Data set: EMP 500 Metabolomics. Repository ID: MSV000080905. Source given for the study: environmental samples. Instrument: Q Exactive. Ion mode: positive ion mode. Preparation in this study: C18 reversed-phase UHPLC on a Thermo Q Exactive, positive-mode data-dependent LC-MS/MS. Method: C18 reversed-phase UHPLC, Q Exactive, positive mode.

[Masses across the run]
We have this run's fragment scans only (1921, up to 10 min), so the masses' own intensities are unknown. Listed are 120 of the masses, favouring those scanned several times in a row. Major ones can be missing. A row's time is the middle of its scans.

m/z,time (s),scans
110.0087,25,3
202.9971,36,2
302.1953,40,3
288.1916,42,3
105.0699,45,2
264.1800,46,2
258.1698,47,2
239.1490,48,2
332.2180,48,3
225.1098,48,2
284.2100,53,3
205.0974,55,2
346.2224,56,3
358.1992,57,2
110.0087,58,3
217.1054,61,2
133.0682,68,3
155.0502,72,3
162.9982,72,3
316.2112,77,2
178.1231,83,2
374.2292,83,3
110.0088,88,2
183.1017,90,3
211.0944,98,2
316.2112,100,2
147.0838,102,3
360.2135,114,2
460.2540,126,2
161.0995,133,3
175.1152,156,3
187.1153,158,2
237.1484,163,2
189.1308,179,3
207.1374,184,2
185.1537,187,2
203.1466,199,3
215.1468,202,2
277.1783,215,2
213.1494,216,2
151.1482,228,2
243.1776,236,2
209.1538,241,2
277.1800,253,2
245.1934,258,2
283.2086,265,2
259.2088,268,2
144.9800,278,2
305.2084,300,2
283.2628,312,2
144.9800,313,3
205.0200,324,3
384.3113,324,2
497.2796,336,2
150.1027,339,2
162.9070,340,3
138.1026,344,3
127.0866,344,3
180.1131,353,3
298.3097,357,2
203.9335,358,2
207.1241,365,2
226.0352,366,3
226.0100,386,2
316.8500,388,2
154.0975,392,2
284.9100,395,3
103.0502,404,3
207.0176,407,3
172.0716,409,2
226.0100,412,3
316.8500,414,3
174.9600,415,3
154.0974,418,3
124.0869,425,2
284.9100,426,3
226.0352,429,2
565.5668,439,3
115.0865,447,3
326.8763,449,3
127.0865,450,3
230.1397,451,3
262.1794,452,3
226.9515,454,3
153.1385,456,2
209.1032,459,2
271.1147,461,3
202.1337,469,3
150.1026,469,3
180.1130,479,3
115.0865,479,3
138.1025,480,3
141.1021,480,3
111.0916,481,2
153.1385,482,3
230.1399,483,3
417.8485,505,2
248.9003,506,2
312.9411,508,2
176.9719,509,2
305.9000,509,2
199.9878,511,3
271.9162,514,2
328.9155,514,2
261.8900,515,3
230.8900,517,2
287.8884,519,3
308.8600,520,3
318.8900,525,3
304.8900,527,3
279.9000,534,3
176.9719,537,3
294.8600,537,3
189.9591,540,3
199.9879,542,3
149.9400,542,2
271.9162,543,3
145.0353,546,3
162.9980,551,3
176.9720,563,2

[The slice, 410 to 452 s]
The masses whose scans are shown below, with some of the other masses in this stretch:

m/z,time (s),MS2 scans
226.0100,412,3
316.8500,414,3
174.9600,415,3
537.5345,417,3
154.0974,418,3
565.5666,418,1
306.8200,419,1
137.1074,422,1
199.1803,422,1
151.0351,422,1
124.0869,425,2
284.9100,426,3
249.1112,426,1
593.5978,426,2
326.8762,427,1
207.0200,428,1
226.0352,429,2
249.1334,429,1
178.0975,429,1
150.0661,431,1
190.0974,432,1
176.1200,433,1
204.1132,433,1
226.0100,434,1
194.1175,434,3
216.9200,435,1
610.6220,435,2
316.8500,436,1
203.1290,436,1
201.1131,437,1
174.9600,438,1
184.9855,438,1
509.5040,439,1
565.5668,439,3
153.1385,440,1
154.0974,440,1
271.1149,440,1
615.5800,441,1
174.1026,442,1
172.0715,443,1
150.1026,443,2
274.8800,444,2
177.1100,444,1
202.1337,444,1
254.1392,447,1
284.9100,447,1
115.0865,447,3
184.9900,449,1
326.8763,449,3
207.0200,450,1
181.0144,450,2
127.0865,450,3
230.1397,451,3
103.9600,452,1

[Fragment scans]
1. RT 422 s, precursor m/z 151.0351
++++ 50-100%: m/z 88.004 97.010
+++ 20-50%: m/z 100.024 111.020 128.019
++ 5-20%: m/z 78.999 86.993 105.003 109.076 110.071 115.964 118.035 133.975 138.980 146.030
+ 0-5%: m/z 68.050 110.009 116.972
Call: Likely magnesium adduct ion: MgC5H7N2O2+. This scan alone may not settle the call.

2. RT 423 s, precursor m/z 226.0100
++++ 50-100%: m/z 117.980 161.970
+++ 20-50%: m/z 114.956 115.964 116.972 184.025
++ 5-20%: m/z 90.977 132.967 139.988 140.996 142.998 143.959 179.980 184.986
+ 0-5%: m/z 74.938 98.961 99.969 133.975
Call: Likely inorganic or metal-containing ion.

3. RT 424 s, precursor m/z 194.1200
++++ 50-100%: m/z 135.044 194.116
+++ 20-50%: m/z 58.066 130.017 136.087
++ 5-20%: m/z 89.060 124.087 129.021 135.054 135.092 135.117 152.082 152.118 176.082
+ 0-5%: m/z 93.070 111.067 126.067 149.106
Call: Small ions: 93.070 C7H9+, 89.060 C4H9O2+, 58.066 C3H8N+. No confident formula. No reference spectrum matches.

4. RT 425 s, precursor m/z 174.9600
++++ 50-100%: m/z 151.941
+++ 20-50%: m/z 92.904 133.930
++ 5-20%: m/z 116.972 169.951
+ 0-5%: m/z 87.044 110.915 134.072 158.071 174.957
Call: Likely inorganic or metal-containing ion.

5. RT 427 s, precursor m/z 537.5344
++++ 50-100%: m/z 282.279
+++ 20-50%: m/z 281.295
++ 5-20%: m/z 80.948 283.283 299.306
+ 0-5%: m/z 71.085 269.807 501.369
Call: Tentatively N-[2-(hexadecanoylamino)ethyl]hexadecanamide, CCCCCCCCCCCCCCCC(=O)NCCNC(=O)CCCCCCCCCCCCCCC or a related isomer (C34H68N2O2, [M+H]+). Likely class: Fatty Acyls.
Peaks:
281.295 C18H37N2+
282.279 C18H36NO+
299.306 C18H39N2O+

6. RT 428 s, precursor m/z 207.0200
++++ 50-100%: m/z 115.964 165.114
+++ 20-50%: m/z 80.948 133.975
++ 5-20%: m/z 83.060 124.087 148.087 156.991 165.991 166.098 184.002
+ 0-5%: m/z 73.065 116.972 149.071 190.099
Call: No confident formula. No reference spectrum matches.

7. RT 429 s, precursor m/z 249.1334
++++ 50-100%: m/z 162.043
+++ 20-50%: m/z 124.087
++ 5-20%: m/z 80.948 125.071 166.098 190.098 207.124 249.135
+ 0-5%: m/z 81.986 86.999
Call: Small ions: 124.087 C6H10N3+. Formula candidates: C12H17N4O2+, score 0.19. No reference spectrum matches. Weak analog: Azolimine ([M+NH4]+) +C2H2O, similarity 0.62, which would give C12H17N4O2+.

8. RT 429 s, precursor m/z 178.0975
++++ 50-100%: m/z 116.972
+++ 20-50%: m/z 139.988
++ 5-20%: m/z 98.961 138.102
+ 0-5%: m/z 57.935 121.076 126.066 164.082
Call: Tentative composition C9H12N3O+. This scan alone may not settle the call. Much of the strong signal is not assigned to this ion.

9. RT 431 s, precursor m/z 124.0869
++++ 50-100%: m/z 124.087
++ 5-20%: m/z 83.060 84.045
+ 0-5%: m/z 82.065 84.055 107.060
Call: The ion is C6H10N3+. Likely class: Diazines.
Peaks:
82.065 C5H8N+ (CH2N2 lost)
83.060 C4H7N2+ (C2H3N lost)
84.055 C3H6N3+ (C3H4 lost)
107.060 C6H7N2+ (NH3 lost)
124.087 C6H10N3+ precursor

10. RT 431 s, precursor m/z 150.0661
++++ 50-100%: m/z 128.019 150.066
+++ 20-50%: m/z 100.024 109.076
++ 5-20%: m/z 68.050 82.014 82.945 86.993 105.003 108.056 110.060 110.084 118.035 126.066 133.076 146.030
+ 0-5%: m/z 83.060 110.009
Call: The ion is C7H8N3O+. This scan alone may not settle the call.

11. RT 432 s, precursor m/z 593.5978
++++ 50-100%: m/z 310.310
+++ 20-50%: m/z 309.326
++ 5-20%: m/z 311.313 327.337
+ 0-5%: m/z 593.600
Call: Likely CCCCCCCCCCCCCCCCCC(=O)NCCNC(=O)CCCCCCCCCCCCCCCCC or a close isomer (C38H76N2O2, [M+H]+). Likely class: Fatty Acyls.
Peaks:
309.326 C20H41N2+
310.310 C20H40NO+
327.337 C20H43N2O+
593.600 C38H77N2O2+ precursor

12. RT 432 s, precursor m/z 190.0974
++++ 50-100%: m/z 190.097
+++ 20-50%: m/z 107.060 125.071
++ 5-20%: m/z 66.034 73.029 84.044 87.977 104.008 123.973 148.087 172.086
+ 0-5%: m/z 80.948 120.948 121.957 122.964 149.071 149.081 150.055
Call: Tentative composition C10H12N3O+.
Peaks:
66.034 C4H4N+ (C6H8N2O lost)
84.044 C4H6NO+ (C6H6N2 lost)
107.060 C6H7N2+ (C4H5NO lost)
125.071 C6H9N2O+ (C4H3N lost)
148.087 C8H10N3+ (C2H2O lost)
149.071 C8H9N2O+ (C2H3N lost)
172.086 C10H10N3+ (H2O lost)
190.097 C10H12N3O+ precursor
Structure candidates for C10H11N3O [M+H]+, most likely first:
0.11 Cc1cc(C)n2c(=O)cc(C)nc2n1 (in silico)
0.89 something else

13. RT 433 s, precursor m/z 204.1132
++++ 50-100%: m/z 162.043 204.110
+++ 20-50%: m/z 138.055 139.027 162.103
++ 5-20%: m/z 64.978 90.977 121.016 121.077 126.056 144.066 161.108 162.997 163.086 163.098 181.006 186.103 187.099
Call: Precursor loses C2H2O to 162.103. Small ions: 161.108 C10H13N2+, 121.077 C7H9N2+. No confident formula. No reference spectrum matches.

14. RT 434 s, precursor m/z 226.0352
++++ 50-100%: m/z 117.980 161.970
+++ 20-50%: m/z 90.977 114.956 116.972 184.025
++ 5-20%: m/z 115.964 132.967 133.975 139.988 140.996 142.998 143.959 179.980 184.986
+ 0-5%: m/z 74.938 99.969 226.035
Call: Likely inorganic or metal-containing ion. This scan alone may not settle the call.

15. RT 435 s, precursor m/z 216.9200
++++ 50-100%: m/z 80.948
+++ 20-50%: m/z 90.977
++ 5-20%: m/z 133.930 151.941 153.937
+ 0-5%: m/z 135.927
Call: Likely inorganic or metal-containing ion.

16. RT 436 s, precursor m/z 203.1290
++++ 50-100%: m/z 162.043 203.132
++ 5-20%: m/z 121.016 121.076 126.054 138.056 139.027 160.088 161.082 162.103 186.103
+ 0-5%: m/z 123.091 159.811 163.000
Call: Small ions: 121.076 C7H9N2+. No confident formula. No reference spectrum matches.

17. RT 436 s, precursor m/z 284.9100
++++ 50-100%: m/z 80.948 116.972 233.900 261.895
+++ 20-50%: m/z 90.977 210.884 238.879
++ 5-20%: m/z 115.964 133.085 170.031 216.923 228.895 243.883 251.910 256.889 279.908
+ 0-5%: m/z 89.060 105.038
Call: Likely inorganic or metal-containing ion.

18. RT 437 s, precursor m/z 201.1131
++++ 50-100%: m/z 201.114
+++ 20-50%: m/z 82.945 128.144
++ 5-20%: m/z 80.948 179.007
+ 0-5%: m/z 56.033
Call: The ion is C10H17O4+. May be an in-source fragment.

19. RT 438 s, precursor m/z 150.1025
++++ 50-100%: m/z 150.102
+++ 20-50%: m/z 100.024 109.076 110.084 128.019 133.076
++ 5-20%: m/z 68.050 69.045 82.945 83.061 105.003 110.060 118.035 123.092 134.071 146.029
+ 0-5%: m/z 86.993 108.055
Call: The ion is C8H12N3+.
Peaks:
68.050 C4H6N+ (C4H6N2 lost)
69.045 C3H5N2+ (C5H7N lost)
83.061 C4H7N2+ (C4H5N lost)
108.055 C5H6N3+ (C3H6 lost)
109.076 C6H9N2+ (C2H3N lost)
123.092 C7H11N2+ (HCN lost)
133.076 C8H9N2+ (NH3 lost)
134.071 C7H8N3+ (CH4 lost)
150.102 C8H12N3+ precursor

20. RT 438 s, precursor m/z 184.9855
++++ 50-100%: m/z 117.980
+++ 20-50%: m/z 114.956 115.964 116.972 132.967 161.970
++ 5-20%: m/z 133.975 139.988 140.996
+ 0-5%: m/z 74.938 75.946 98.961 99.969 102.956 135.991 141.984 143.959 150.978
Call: Likely inorganic or metal-containing ion.

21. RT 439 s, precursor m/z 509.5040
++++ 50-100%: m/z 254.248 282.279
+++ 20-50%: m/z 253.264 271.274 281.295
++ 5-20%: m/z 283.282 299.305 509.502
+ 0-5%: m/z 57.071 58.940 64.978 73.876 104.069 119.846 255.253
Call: Ion C32H65N2O2+, likely [M+H]+ of C32H64N2O2; structure open. Likely class: Fatty Acyls.
Peaks:
253.264 C16H33N2+
254.248 C16H32NO+
271.274 C16H35N2O+
281.295 C18H37N2+
282.279 C18H36NO+
299.305 C18H39N2O+
509.502 C32H65N2O2+ precursor
Structure candidates for C32H64N2O2 [M+H]+, most likely first:
0.50 N-[2-(tetradecanoylamino)ethyl]hexadecanamide, CCCCCCCCCCCCCCCC(=O)NCCNC(=O)CCCCCCCCCCCCC
0.50 something else

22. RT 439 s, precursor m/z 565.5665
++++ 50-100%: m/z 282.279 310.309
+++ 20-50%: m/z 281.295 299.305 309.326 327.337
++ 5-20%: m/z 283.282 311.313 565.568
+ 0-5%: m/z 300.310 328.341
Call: Likely N-[2-(hexadecanoylamino)ethyl]octadecanamide, CCCCCCCCCCCCCCCCCC(=O)NCCNC(=O)CCCCCCCCCCCCCCC or a close isomer (C36H72N2O2, [M+H]+). Likely class: Fatty Acyls.
Peaks:
281.295 C18H37N2+
282.279 C18H36NO+
299.305 C18H39N2O+
309.326 C20H41N2+
310.309 C20H40NO+
327.337 C20H43N2O+
565.568 C36H73N2O2+ precursor

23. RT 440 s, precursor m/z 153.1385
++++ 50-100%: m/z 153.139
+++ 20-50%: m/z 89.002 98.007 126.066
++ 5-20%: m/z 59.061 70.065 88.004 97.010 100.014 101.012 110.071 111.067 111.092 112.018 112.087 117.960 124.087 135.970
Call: Tentative composition C9H17N2+. This scan alone may not settle the call.

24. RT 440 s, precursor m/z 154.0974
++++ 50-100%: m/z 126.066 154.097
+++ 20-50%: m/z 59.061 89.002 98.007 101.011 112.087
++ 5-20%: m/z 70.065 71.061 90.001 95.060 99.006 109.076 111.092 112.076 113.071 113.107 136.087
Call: Ion C7H12N3O+, likely [M+H]+ of C7H11N3O; structure open.
Peaks:
59.061 C2H7N2+ (C5H5NO lost)
70.065 C4H8N+ (C3H4N2O lost)
71.061 C3H7N2+ (C4H5NO lost)
95.060 C5H7N2+ (C2H5NO lost)
109.076 C6H9N2+ (CH3NO lost)
111.092 C6H11N2+ (HNCO lost)
112.076 C6H10NO+ (CH2N2 lost)
112.087 C5H10N3+ (C2H2O lost)
113.071 C5H9N2O+ (C2H3N lost)
126.066 C5H8N3O+ (C2H4 lost)
136.087 C7H10N3+ (H2O lost)
154.097 C7H12N3O+ precursor
Structure candidates for C7H11N3O [M+H]+, most likely first:
0.34 N-Acetylhistamine, CC(=O)NCCc1c[nH]cn1
0.66 something else

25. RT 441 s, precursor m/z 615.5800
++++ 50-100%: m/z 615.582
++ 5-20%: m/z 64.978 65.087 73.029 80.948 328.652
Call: Likely inorganic or metal-containing ion.

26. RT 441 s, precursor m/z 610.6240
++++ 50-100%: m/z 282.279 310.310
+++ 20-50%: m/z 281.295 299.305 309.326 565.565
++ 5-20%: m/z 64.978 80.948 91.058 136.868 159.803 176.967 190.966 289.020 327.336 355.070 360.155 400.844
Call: The ion is C38H80N3O2+. This ion alone may not settle the call.
Peaks:
281.295 C18H37N2+
282.279 C18H36NO+
299.305 C18H39N2O+
309.326 C20H41N2+
310.310 C20H40NO+
327.336 C20H43N2O+
565.565 C36H73N2O2+ (C2H7N lost)

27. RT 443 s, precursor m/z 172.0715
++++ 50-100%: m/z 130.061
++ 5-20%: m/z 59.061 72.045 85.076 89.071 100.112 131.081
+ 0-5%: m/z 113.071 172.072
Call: Ion C6H10N3O3+, likely [M+H]+ of C6H9N3O3; structure open.
Peaks:
59.061 C2H7N2+ (C4H3NO3 lost)
72.045 C3H6NO+ (C3H4N2O2 lost)
85.076 C4H9N2+ (C2HNO3 lost)
89.071 C3H9N2O+ (C3HNO2 lost)
130.061 C4H8N3O2+ (C2H2O lost)
172.072 C6H10N3O3+ precursor
Structure candidates for C6H9N3O3 [M+H]+, most likely first:
0.09 CC(=O)NC1CNC(=O)NC1=O (in silico)
0.08 N-(4-methyl-2,5-dioxoimidazolidin-4-yl)acetamide, CC(=O)NC1(C)NC(=O)NC1=O
0.07 N-[(2,5-dioxoimidazolidin-4-yl)methyl]acetamide, CC(=O)NCC1NC(=O)NC1=O
0.05 N-(3-methyl-2,5-dioxoimidazolidin-4-yl)acetamide, CC(=O)NC1C(=O)NC(=O)N1C
0.71 something else

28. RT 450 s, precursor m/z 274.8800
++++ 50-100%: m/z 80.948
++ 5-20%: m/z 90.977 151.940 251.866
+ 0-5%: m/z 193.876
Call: Likely inorganic or metal-containing ion. This scan alone may not settle the call.

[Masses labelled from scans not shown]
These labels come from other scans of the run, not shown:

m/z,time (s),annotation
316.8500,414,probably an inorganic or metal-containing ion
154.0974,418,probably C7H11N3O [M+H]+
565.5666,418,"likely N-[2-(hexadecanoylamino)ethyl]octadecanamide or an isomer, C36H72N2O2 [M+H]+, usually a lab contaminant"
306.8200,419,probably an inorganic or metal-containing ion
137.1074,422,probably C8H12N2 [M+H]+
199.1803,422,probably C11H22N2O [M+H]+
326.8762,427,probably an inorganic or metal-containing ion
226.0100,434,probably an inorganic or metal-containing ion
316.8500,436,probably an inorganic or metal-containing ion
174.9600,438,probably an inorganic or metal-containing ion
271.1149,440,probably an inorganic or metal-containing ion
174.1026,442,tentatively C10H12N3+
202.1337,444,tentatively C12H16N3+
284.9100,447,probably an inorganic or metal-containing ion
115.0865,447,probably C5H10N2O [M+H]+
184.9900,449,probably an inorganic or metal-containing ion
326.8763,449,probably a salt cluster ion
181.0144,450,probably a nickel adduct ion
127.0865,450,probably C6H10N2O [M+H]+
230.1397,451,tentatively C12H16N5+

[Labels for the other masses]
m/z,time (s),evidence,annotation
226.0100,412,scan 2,probably an inorganic or metal-containing ion
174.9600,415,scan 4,probably an inorganic or metal-containing ion
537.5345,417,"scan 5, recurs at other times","tentatively N-[2-(hexadecanoylamino)ethyl]hexadecanamide or an isomer, C34H68N2O2 [M+H]+, usually a lab contaminant (perhaps background, or a peak's tail)"
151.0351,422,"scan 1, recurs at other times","probably a magnesium adduct ion (perhaps background, or a peak's tail)"
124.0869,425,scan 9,C6H10N3+
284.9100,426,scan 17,probably an inorganic or metal-containing ion
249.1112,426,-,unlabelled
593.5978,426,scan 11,"likely CCCCCCCCCCCCCCCCCC(=O)NCCNC(=O)CCCCCCCCCCCCCCCCC or an isomer, C38H76N2O2 [M+H]+, usually a lab contaminant"
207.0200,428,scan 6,unlabelled
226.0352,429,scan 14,probably an inorganic or metal-containing ion
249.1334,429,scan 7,unlabelled
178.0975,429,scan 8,tentatively C9H12N3O+ (the spectrum may be mixed)
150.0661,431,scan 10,probably C7H8N3O+
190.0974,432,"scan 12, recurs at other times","tentatively C10H12N3O+ (perhaps background, or a peak's tail)"
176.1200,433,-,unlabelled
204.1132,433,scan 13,unlabelled
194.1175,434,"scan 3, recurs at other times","unlabelled (perhaps background, or a peak's tail)"
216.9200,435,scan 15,probably an inorganic or metal-containing ion
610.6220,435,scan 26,probably C38H80N3O2+
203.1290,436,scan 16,unlabelled
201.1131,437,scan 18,probably C10H17O4+
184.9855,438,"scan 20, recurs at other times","probably an inorganic or metal-containing ion (perhaps background, or a peak's tail)"
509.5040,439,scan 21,probably C32H64N2O2 [M+H]+
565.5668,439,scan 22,"likely N-[2-(hexadecanoylamino)ethyl]octadecanamide or an isomer, C36H72N2O2 [M+H]+, usually a lab contaminant"
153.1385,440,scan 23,tentatively C9H17N2+
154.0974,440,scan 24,probably C7H11N3O [M+H]+
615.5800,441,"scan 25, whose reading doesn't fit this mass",unlabelled
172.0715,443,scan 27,probably C6H9N3O3 [M+H]+
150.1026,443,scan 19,C8H12N3+
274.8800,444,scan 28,probably an inorganic or metal-containing ion
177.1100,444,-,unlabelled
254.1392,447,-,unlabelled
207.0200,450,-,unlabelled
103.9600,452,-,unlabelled